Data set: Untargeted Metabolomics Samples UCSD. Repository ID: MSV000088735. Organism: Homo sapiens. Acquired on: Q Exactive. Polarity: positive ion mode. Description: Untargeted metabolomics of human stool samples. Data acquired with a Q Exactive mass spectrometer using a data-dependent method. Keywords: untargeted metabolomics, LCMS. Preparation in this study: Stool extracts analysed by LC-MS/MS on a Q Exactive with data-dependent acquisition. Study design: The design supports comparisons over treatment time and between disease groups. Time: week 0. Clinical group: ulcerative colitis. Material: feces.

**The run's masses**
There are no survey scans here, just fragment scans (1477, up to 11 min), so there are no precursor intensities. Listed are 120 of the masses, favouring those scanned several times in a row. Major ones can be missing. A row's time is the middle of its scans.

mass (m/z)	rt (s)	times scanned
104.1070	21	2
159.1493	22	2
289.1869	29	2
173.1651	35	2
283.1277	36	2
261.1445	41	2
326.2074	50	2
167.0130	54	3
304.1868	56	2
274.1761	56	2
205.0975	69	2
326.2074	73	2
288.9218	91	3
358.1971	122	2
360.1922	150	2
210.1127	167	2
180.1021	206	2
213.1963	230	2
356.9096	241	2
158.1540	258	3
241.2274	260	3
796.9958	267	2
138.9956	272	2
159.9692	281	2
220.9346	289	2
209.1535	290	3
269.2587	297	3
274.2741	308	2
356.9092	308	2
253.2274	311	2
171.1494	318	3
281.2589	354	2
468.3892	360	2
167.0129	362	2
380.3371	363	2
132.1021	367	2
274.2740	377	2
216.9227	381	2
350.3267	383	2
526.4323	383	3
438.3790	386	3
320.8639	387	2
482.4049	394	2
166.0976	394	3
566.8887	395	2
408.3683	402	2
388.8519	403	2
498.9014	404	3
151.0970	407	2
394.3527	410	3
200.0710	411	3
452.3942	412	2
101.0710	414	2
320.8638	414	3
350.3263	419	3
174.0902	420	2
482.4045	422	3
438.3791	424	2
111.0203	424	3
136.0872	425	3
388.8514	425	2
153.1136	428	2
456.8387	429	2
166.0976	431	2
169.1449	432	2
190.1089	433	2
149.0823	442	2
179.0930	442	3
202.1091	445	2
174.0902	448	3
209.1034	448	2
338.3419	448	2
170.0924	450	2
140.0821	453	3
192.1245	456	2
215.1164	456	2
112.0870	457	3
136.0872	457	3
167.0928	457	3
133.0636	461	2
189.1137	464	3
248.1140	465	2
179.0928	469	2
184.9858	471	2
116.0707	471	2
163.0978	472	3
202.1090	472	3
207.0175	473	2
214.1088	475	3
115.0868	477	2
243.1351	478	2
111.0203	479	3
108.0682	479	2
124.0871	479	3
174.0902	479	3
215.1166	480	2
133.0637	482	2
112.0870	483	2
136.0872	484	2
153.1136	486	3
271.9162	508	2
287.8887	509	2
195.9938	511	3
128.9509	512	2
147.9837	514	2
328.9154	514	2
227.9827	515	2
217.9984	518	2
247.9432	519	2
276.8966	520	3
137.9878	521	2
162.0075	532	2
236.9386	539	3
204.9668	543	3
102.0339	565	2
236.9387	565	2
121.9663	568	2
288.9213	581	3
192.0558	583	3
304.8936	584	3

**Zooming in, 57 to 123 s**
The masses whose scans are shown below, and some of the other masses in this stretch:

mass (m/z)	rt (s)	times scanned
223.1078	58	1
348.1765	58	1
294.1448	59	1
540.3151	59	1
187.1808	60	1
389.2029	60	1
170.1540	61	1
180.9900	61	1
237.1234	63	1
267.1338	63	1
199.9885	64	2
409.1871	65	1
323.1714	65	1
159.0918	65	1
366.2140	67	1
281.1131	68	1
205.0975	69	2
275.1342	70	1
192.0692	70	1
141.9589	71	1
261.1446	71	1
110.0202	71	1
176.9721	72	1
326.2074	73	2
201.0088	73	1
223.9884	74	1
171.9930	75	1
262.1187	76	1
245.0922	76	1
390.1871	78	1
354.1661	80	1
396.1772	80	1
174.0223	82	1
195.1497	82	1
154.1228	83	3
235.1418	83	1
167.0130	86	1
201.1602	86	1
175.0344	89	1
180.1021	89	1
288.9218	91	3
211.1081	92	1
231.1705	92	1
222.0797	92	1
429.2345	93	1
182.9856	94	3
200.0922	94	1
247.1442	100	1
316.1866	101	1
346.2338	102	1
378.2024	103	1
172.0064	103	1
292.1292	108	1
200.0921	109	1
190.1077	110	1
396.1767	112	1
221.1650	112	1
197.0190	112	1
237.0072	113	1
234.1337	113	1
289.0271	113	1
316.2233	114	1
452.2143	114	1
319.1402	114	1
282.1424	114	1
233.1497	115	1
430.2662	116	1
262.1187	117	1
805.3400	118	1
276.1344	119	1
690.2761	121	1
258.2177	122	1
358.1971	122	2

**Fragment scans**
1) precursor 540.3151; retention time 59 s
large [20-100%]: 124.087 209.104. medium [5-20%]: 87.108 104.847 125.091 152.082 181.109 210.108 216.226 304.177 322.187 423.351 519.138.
C24H42N7O7+; most likely C24H41N7O7 as [M+H]+. No structure assigned.
Peaks: 124.087 = C6H10N3+; 152.082 = C7H10N3O+; 181.109 = C8H13N4O+; 209.104 = C9H13N4O2+; 304.177 = C15H22N5O2+

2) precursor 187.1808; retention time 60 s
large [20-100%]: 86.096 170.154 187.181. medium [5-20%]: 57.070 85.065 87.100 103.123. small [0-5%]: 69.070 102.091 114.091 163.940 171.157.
C10H23N2O+; most likely C10H22N2O as [M+H]+. No structure assigned.
Peaks: 57.070 = C4H9+ loss of C6H14N2O; 85.065 = C5H9O+ loss of C5H14N2; 86.096 = C5H12N+ loss of C5H11NO; 103.123 = C5H15N2+ loss of C5H8O; 114.091 = C6H12NO+ loss of C4H11N; 170.154 = C10H20NO+ loss of NH3; 187.181 = C10H23N2O+ (precursor)
Structure candidates for C10H22N2O [M+H]+, most likely first: C5:0 Cadaverine, CCCCC(=O)NCCCCCN (in silico) 0.06; N-(5-aminopentyl)-3-methylbutanamide, CC(C)CC(=O)NCCCCCN (in silico) 0.05; something else 0.89

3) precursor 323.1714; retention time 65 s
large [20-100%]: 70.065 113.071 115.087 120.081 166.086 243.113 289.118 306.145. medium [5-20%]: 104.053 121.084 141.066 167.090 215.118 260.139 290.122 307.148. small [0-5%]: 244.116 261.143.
C15H23N4O4+; most likely C15H22N4O4 as [M+H]+. No structure assigned. Class: Carboxylic acids and derivatives.
Peaks: 70.065 = C4H8N+; 113.071 = C5H9N2O+; 115.087 = C5H11N2O+; 120.081 = C8H10N+; 141.066 = C6H9N2O2+ loss of C9H14N2O2; 166.086 = C9H12NO2+ loss of C6H11N3O2; 215.118 = C13H15N2O+ loss of C2H8N2O3; 243.113 = C14H15N2O2+; 260.139 = C14H18N3O2+ loss of CH5NO2; 306.145 = C15H20N3O4+ loss of NH3
Structure candidates for C15H22N4O4 [M+H]+, most likely first: NC(=O)NCCCC(N)C(=O)NC(Cc1ccccc1)C(=O)O (in silico) 0.21; something else 0.79

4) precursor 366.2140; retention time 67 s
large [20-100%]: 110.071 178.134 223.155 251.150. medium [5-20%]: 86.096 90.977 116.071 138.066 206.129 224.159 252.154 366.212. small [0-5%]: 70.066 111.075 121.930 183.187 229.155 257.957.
C17H28N5O4+; most likely C17H27N5O4 as [M+H]+. No structure assigned.
Peaks: 86.096 = C5H12N+; 110.071 = C5H8N3+; 116.071 = C5H10NO2+; 138.066 = C6H8N3O+; 178.134 = C10H16N3+ loss of C7H12N2O4; 206.129 = C11H16N3O+ loss of C6H12N2O3; 223.155 = C11H19N4O+ loss of C6H9NO3; 251.150 = C12H19N4O2+ loss of C5H9NO2; 366.212 = C17H28N5O4+ (precursor)
Structure candidates for C17H27N5O4 [M+H]+, most likely first: CC(C)CC(NC(=O)C(N)Cc1cnc[nH]1)C(=O)N1CCCC1C(=O)O 0.44; CCC(C)C(NC(=O)C(N)Cc1cnc[nH]1)C(=O)N1CCCC1C(=O)O 0.16; something else 0.40

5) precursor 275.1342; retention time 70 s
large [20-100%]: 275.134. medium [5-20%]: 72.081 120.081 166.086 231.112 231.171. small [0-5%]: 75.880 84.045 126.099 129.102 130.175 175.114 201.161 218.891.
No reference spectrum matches. No formula scored well. Fragments with one fitting formula: 129.102 C6H13N2O+, 120.081 C8H10N+, 84.045 C4H6NO+, 72.081 C4H10N+. Often a marker: 120.081 (phenylalanine immonium), 84.045 (glutamate or glutamine fragment); isomers are possible.

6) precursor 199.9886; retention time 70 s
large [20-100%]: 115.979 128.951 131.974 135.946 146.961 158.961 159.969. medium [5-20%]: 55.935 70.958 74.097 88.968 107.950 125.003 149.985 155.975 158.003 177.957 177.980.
Likely inorganic or metal-containing ion.

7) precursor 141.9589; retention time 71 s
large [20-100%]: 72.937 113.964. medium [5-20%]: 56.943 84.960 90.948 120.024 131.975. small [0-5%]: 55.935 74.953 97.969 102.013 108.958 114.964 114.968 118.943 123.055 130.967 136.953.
Likely inorganic or metal-containing ion.

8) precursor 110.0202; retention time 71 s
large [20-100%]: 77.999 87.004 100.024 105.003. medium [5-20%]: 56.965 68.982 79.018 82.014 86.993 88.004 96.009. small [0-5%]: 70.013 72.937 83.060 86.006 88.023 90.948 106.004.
Likely inorganic or metal-containing ion.

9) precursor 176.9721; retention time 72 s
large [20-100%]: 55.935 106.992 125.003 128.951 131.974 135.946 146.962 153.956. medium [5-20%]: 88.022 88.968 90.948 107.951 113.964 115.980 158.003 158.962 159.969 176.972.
Likely inorganic or metal-containing ion.

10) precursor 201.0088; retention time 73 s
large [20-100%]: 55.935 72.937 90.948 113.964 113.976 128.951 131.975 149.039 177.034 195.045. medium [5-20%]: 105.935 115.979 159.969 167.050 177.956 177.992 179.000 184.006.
Probably not a sample metabolite as such: iron adduct ion, FeC7H10N2Na+.

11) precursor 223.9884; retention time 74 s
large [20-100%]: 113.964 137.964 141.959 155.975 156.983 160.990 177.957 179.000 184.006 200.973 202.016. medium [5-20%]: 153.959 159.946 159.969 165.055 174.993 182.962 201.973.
Likely inorganic or metal-containing ion.

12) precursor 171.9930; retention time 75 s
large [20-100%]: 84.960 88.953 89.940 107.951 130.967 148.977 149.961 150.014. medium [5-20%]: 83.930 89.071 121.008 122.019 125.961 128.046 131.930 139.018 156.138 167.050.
Likely inorganic or metal-containing ion.

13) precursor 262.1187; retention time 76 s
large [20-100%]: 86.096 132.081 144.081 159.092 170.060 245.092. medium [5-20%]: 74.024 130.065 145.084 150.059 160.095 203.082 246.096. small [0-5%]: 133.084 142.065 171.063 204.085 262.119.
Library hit: Trp-gly; C13H15N3O3; [M+H]+; NC(Cc1c[nH]c2ccccc12)C(=O)NCC(=O)O.
Peaks: 74.024 = C2H4NO2+ loss of C11H12N2O; 130.065 = C9H8N+ indolylmethyl (quinolinium); 132.081 = C9H10N+ (*Cc1c[nH]c2ccccc12); 142.065 = C10H8N+ loss of C3H8N2O3; 144.081 = C10H10N+ loss of C3H6N2O3; 159.092 = C10H11N2+ tryptophan immonium; 170.060 = C11H8NO+ loss of C2H8N2O2; 203.082 = C11H11N2O2+ loss of C2H5NO; 245.092 = C13H13N2O3+ loss of NH3; 262.119 = C13H16N3O3+ (precursor)

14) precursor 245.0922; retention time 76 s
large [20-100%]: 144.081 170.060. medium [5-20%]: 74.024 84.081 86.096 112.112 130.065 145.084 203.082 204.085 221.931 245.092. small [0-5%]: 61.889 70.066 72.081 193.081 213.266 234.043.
Comes out with scan 13, and together they fit one molecule, C13H15N3O3, as [M+H]+ there and [M+H-NH3]+ here. So this ion is probably C13H13N2O3+.
Peaks: 70.066 = C4H8N+ loss of C9H5NO3; 74.024 = C2H4NO2+ loss of C11H9NO; 130.065 = C9H8N+ loss of C4H5NO3; 144.081 = C10H10N+ loss of C3H3NO3; 170.060 = C11H8NO+ loss of C2H5NO2; 203.082 = C11H11N2O2+ loss of C2H2O; 245.092 = C13H13N2O3+ (precursor)
Structure candidates for C13H12N2O3 [M+H]+, most likely first: 2-[2-(1H-indol-3-yl)-4-oxoazetidin-1-yl]acetic acid, O=C(O)CN1C(=O)CC1c1c[nH]c2ccccc12 0.13; O=Cn1c2c(c3ccccc31)CC(C(=O)O)NC2 0.09; something else 0.78

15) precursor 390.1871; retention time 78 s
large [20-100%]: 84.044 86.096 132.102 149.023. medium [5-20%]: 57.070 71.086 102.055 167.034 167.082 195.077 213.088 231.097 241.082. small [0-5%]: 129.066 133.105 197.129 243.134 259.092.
Tentatively Glu-Glu-Ile, CCC(C)C(NC(=O)C(CCC(=O)O)NC(=O)C(N)CCC(=O)O)C(=O)O or a related isomer (C16H27N3O8, [M+H]+).
Peaks: 57.070 = C4H9+; 71.086 = C5H11+; 84.044 = C4H6NO+; 86.096 = C5H12N+; 102.055 = C4H8NO2+; 129.066 = C5H9N2O2+; 132.102 = C6H14NO2+; 149.023 = C8H5O3+; 167.034 = C8H7O4+; 167.082 = C8H11N2O2+; 195.077 = C9H11N2O3+ loss of C7H17NO5; 197.129 = C10H17N2O2+ loss of C6H11NO6; 213.088 = C9H13N2O4+ loss of C7H15NO4; 231.097 = C9H15N2O5+ loss of C7H13NO3; 241.082 = C10H13N2O5+ loss of C6H15NO3; 243.134 = C11H19N2O4+ loss of C5H9NO4

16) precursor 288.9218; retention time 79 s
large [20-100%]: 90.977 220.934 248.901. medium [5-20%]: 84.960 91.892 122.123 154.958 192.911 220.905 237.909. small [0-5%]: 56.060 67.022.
Likely inorganic or metal-containing ion.

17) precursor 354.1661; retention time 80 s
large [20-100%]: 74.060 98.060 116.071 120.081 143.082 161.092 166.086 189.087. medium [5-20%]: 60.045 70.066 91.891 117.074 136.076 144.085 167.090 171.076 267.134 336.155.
Likely Ser-Thr-Phe, CC(O)C(NC(=O)C(N)CO)C(=O)NC(Cc1ccccc1)C(=O)O or a close isomer (C16H23N3O6, [M+H]+). Class: Polypeptides.
Peaks: 60.045 = C2H6NO+; 70.066 = C4H8N+; 74.060 = C3H8NO+; 98.060 = C5H8NO+; 116.071 = C5H10NO2+; 120.081 = C8H10N+; 136.076 = C8H10NO+; 143.082 = C6H11N2O2+; 161.092 = C6H13N2O3+ loss of C10H11NO3; 166.086 = C9H12NO2+ loss of C7H12N2O4; 171.076 = C7H11N2O3+ loss of C9H13NO3; 189.087 = C7H13N2O4+ loss of C9H11NO2; 267.134 = C13H19N2O4+ loss of C3H5NO2; 336.155 = C16H22N3O5+ loss of H2O

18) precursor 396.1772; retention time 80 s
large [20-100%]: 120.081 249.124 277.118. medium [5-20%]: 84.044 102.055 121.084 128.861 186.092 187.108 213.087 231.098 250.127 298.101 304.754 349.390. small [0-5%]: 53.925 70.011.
Tentatively Phe-Glu-Thr, CC(O)C(NC(=O)C(CCC(=O)O)NC(=O)C(N)Cc1ccccc1)C(=O)O or a related isomer (C18H25N3O7, [M+H]+).
Peaks: 84.044 = C4H6NO+; 102.055 = C4H8NO2+; 120.081 = C8H10N+; 186.092 = C12H12NO+; 187.108 = C8H15N2O3+; 213.087 = C9H13N2O4+ loss of C9H13NO3; 231.098 = C9H15N2O5+ loss of C9H11NO2; 249.124 = C13H17N2O3+ loss of C5H9NO4; 277.118 = C14H17N2O4+ loss of C4H9NO3
Structure candidates for C18H25N3O7 [M+H]+, most likely first: Phe-Glu-Thr, CC(O)C(NC(=O)C(CCC(=O)O)NC(=O)C(N)Cc1ccccc1)C(=O)O 0.40; Glu-Phe-Thr, CC(O)C(NC(=O)C(Cc1ccccc1)NC(=O)C(N)CCC(=O)O)C(=O)O 0.20; something else 0.40

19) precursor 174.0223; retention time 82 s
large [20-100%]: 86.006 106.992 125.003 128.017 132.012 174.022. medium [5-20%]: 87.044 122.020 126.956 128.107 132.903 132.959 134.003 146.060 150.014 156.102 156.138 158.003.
C6H8NO3S+; most likely C6H7NO3S as [M+H]+. No structure assigned.
Peaks: 86.006 = C3H4NS+ loss of C3H4O3; 87.044 = C4H7O2+ loss of C2HNOS; 128.017 = C5H6NOS+ loss of CH2O2; 132.012 = C4H6NO2S+ loss of C2H2O; 158.003 = C6H6O3S+•; 174.022 = C6H8NO3S+ (precursor)
Structure candidates for C6H7NO3S [M+H]+, most likely first: CC(=O)C1=NC(C(=O)O)CS1 (in silico) 0.16; 7-oxo-4-thia-1-azabicyclo[3.2.0]heptane-2-carboxylic acid, O=C(O)C1CSC2CC(=O)N21 0.11; 7-oxo-4-thia-1-azabicyclo[3.2.0]heptane-3-carboxylic acid, O=C(O)C1CN2C(=O)CC2S1 0.04; something else 0.69

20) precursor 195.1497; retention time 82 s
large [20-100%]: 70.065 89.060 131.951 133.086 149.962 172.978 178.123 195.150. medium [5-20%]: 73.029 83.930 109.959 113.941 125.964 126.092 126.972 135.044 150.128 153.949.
Tentative composition C11H19N2O+. The call may need more than this one scan.

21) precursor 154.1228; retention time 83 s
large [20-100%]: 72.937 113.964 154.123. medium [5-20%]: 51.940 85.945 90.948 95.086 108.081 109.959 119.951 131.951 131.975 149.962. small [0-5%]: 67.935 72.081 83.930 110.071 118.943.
Likely inorganic or metal-containing ion.

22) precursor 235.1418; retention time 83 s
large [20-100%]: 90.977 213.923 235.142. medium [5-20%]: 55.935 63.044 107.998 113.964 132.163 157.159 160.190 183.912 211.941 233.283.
Tentative composition C11H20N2NaO2+. Another ion of the same compound would help confirm this.

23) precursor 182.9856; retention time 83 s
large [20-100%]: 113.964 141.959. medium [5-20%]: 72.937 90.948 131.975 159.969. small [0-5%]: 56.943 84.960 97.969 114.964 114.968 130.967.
Likely inorganic or metal-containing ion.

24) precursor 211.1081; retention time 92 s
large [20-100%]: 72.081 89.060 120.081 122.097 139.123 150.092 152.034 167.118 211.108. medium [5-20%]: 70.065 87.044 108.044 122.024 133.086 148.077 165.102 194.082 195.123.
C10H15N2O3+; most likely C10H14N2O3 as [M+H]+. No structure assigned.
Peaks: 70.065 = C4H8N+ loss of C6H7NO3; 72.081 = C4H10N+ loss of C6H5NO3; 87.044 = C4H7O2+ loss of C6H8N2O; 89.060 = C4H9O2+ loss of C6H6N2O; 108.044 = C6H6NO+ loss of C4H9NO2; 120.081 = C8H10N+ loss of C2H5NO3; 122.024 = C6H4NO2+ loss of C4H11NO; 122.097 = C8H12N+ loss of C2H3NO3; 133.086 = C6H13O3+ loss of C4H2N2; 139.123 = C8H15N2+ loss of C2O3; 148.077 = C9H10NO+ loss of CH5NO2; 150.092 = C9H12NO+ loss of CH3NO2; 152.034 = C7H6NO3+ loss of C3H9N; 165.102 = C9H13N2O+ loss of CH2O2; 167.118 = C9H15N2O+ loss of CO2; 194.082 = C10H12NO3+ loss of NH3; 211.108 = C10H15N2O3+ (precursor)
Structure candidates for C10H14N2O3 [M+H]+, most likely first: NCCCCn1c(C=O)ccc1C(=O)O (in silico) 0.12; something else 0.88

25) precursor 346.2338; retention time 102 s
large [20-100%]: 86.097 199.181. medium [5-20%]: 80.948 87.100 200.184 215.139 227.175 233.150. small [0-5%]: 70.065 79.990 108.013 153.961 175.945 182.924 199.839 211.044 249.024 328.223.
C16H32N3O5+; most likely C16H31N3O5 as [M+H]+. No structure assigned.
Peaks: 86.097 = C5H12N+; 199.181 = C11H23N2O+ loss of C5H9NO4; 215.139 = C10H19N2O3+ loss of C6H13NO2; 227.175 = C12H23N2O2+ loss of C4H9NO3; 233.150 = C10H21N2O4+ loss of C6H11NO; 328.223 = C16H30N3O4+ loss of H2O

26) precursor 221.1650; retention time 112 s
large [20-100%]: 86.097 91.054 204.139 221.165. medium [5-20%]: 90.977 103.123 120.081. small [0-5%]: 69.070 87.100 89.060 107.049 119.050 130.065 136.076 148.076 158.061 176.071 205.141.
C13H21N2O+; most likely C13H20N2O as [M+H]+. No structure assigned. Class: Benzene and substituted derivatives.
Peaks: 86.097 = C5H12N+ loss of C8H9NO; 91.054 = C7H7+ loss of C6H14N2O; 103.123 = C5H15N2+ loss of C8H6O; 107.049 = C7H7O+ loss of C6H14N2; 119.050 = C8H7O+ loss of C5H14N2; 120.081 = C8H10N+ loss of C5H11NO; 204.139 = C13H18NO+ loss of NH3; 221.165 = C13H21N2O+ (precursor)
Structure candidates for C13H20N2O [M+H]+, most likely first: N-(5-aminopentyl)-2-phenylacetamide, NCCCCCNC(=O)Cc1ccccc1 (in silico) 0.23; something else 0.77

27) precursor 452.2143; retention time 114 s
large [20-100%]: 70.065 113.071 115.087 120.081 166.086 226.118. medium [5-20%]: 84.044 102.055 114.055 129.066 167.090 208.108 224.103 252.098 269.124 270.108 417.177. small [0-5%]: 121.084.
C20H30N5O7+; most likely C20H29N5O7 as [M+H]+. No structure assigned.
Peaks: 70.065 = C4H8N+; 84.044 = C4H6NO+; 102.055 = C4H8NO2+; 113.071 = C5H9N2O+; 114.055 = C5H8NO2+; 115.087 = C5H11N2O+; 120.081 = C8H10N+; 129.066 = C5H9N2O2+; 166.086 = C9H12NO2+; 208.108 = C10H14N3O2+; 224.103 = C10H14N3O3+; 226.118 = C10H16N3O3+; 252.098 = C11H14N3O4+; 269.124 = C11H17N4O4+ loss of C9H13NO3; 270.108 = C11H16N3O5+ loss of C9H14N2O2; 417.177 = C20H25N4O6+ loss of H2O + NH3
Structure candidates for C20H29N5O7 [M+H]+, most likely first: NC(=O)NCCCC(NC(=O)C(N)CCC(=O)O)C(=O)NC(Cc1ccccc1)C(=O)O (in silico) 0.22; something else 0.78

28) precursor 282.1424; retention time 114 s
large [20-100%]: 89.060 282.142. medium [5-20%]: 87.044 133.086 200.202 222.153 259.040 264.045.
C11H21N3NaO4+; most likely C11H21N3O4 as [M+Na]+. No structure assigned. Another ion of the same compound would help confirm this.
Peaks: 87.044 = C4H7O2+ loss of C7H14N3NaO2; 89.060 = C4H9O2+ loss of C7H12N3NaO2; 133.086 = C6H13O3+ loss of C5H8N3NaO; 282.142 = C11H21N3NaO4+ (precursor)

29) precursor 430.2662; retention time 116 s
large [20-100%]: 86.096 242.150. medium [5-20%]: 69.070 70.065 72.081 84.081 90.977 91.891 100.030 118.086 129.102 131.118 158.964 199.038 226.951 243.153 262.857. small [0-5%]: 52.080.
C19H36N5O6+; most likely C19H35N5O6 as [M+H]+. No structure assigned. Class: Carboxylic acids and derivatives.
Peaks: 69.070 = C5H9+; 70.065 = C4H8N+; 72.081 = C4H10N+; 84.081 = C5H10N+; 86.096 = C5H12N+; 118.086 = C5H12NO2+; 129.102 = C6H13N2O+; 131.118 = C6H15N2O+; 242.150 = C11H20N3O3+ loss of C8H16N2O3
Structure candidates for C19H35N5O6 [M+H]+, most likely first: CC(C)CC(N)C(=O)NC(CCC(N)=O)C(=O)NC(C)C(=O)NC(C(=O)O)C(C)C 0.24; CCC(C)C(N)C(=O)NC(CCC(N)=O)C(=O)NC(C)C(=O)NC(C(=O)O)C(C)C (in silico) 0.15; something else 0.61

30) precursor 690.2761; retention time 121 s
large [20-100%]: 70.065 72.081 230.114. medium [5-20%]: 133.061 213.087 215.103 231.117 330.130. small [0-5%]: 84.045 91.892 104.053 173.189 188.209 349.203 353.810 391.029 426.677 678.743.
Ion formula C27H44N7O12S+; adduct and structure open.
Peaks: 70.065 = C4H8N+; 72.081 = C4H10N+; 133.061 = C4H9N2O3+; 213.087 = C9H13N2O4+; 215.103 = C9H15N2O4+; 230.114 = C9H16N3O4+; 330.130 = C13H20N3O7+

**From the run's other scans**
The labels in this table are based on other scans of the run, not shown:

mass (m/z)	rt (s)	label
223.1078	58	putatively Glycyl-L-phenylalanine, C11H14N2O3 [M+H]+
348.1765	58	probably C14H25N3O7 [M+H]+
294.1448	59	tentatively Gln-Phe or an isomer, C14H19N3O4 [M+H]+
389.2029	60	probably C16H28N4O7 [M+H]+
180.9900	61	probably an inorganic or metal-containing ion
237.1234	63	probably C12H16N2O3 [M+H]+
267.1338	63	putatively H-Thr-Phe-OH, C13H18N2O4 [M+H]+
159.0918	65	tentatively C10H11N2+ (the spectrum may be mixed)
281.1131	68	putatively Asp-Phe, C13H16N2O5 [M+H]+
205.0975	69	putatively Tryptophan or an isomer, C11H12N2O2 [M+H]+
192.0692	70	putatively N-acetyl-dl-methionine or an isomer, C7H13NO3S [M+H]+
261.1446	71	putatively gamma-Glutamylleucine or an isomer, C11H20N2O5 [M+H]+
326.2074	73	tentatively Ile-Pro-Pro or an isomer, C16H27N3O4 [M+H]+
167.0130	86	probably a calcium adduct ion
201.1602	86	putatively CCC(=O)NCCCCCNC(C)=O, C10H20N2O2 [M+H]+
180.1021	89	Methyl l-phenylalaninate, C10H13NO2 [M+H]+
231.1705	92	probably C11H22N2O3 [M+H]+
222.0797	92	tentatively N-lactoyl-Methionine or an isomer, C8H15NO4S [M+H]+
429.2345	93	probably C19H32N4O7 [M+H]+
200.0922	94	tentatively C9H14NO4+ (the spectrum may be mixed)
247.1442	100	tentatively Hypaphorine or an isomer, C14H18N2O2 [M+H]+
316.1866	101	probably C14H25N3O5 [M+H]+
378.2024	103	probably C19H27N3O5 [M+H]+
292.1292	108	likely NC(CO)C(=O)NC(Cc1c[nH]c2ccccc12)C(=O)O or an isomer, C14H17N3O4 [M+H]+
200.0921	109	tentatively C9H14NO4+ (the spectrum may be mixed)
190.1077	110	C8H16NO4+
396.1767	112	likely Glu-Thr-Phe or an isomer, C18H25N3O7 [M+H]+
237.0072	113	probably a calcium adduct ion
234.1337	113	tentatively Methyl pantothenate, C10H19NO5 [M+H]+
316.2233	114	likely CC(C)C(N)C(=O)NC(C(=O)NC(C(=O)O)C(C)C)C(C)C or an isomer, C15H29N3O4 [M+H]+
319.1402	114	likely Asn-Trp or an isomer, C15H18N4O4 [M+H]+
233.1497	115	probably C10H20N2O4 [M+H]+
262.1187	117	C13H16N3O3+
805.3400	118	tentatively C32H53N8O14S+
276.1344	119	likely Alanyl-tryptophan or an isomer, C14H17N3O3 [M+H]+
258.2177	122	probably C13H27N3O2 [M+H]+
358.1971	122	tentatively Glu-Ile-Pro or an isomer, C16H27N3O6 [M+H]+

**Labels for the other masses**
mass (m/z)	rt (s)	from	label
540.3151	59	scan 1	probably C24H41N7O7 [M+H]+
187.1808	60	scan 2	probably C10H22N2O [M+H]+
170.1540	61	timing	probably [M+H-NH3]+ of the molecule that gives 187.1808 (C10H22N2O)
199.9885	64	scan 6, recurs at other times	probably an inorganic or metal-containing ion (perhaps background, or a peak's tail)
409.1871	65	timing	probably [2M+H]+ of the molecule that gives 205.0975 (putatively Tryptophan or an isomer)
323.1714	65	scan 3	probably C15H22N4O4 [M+H]+
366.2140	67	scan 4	probably C17H27N5O4 [M+H]+
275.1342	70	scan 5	unknown
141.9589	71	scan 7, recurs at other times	probably an inorganic or metal-containing ion (perhaps background, or a peak's tail)
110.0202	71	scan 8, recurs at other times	probably an inorganic or metal-containing ion (perhaps background, or a peak's tail)
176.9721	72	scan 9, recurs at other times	probably an inorganic or metal-containing ion (perhaps background, or a peak's tail)
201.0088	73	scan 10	probably an iron adduct ion
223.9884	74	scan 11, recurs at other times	probably an inorganic or metal-containing ion (perhaps background, or a peak's tail)
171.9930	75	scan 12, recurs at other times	probably an inorganic or metal-containing ion (perhaps background, or a peak's tail)
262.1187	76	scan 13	putatively Trp-gly, C13H15N3O3 [M+H]+
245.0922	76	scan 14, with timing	probably [M+H-NH3]+ of the molecule that gives 262.1187 (putatively Trp-gly)
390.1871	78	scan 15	tentatively Glu-Glu-Ile or an isomer, C16H27N3O8 [M+H]+
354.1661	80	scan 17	likely Ser-Thr-Phe or an isomer, C16H23N3O6 [M+H]+
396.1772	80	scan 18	tentatively Phe-Glu-Thr or an isomer, C18H25N3O7 [M+H]+
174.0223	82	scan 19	probably C6H7NO3S [M+H]+
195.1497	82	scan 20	tentatively C11H19N2O+
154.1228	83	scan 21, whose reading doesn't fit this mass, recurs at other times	unknown (perhaps background, or a peak's tail)
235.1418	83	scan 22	tentatively C11H20N2NaO2+
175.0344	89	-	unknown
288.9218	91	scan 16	probably an inorganic or metal-containing ion
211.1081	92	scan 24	probably C10H14N2O3 [M+H]+
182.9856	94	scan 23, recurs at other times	probably an inorganic or metal-containing ion (perhaps background, or a peak's tail)
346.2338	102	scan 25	probably C16H31N3O5 [M+H]+
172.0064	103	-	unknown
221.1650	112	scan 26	probably C13H20N2O [M+H]+
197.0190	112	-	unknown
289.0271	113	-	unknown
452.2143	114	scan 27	probably C20H29N5O7 [M+H]+
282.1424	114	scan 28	probably C11H21N3O4 [M+Na]+
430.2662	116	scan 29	probably C19H35N5O6 [M+H]+
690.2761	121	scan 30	C27H44N7O12S+

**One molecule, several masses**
- At 60 s, 2 masses probably come from one molecule, C10H22N2O: 187.1808 [M+H]+ and 170.1540 [M+H-NH3]+.
- At 69 s, 2 masses probably come from one molecule, putatively Tryptophan or an isomer (C11H12N2O2): 205.0975 [M+H]+ and 409.1871 [2M+H]+.
- At 76 s, 2 masses probably come from one molecule, putatively Trp-gly (C13H15N3O3): 262.1187 [M+H]+ and 245.0922 [M+H-NH3]+.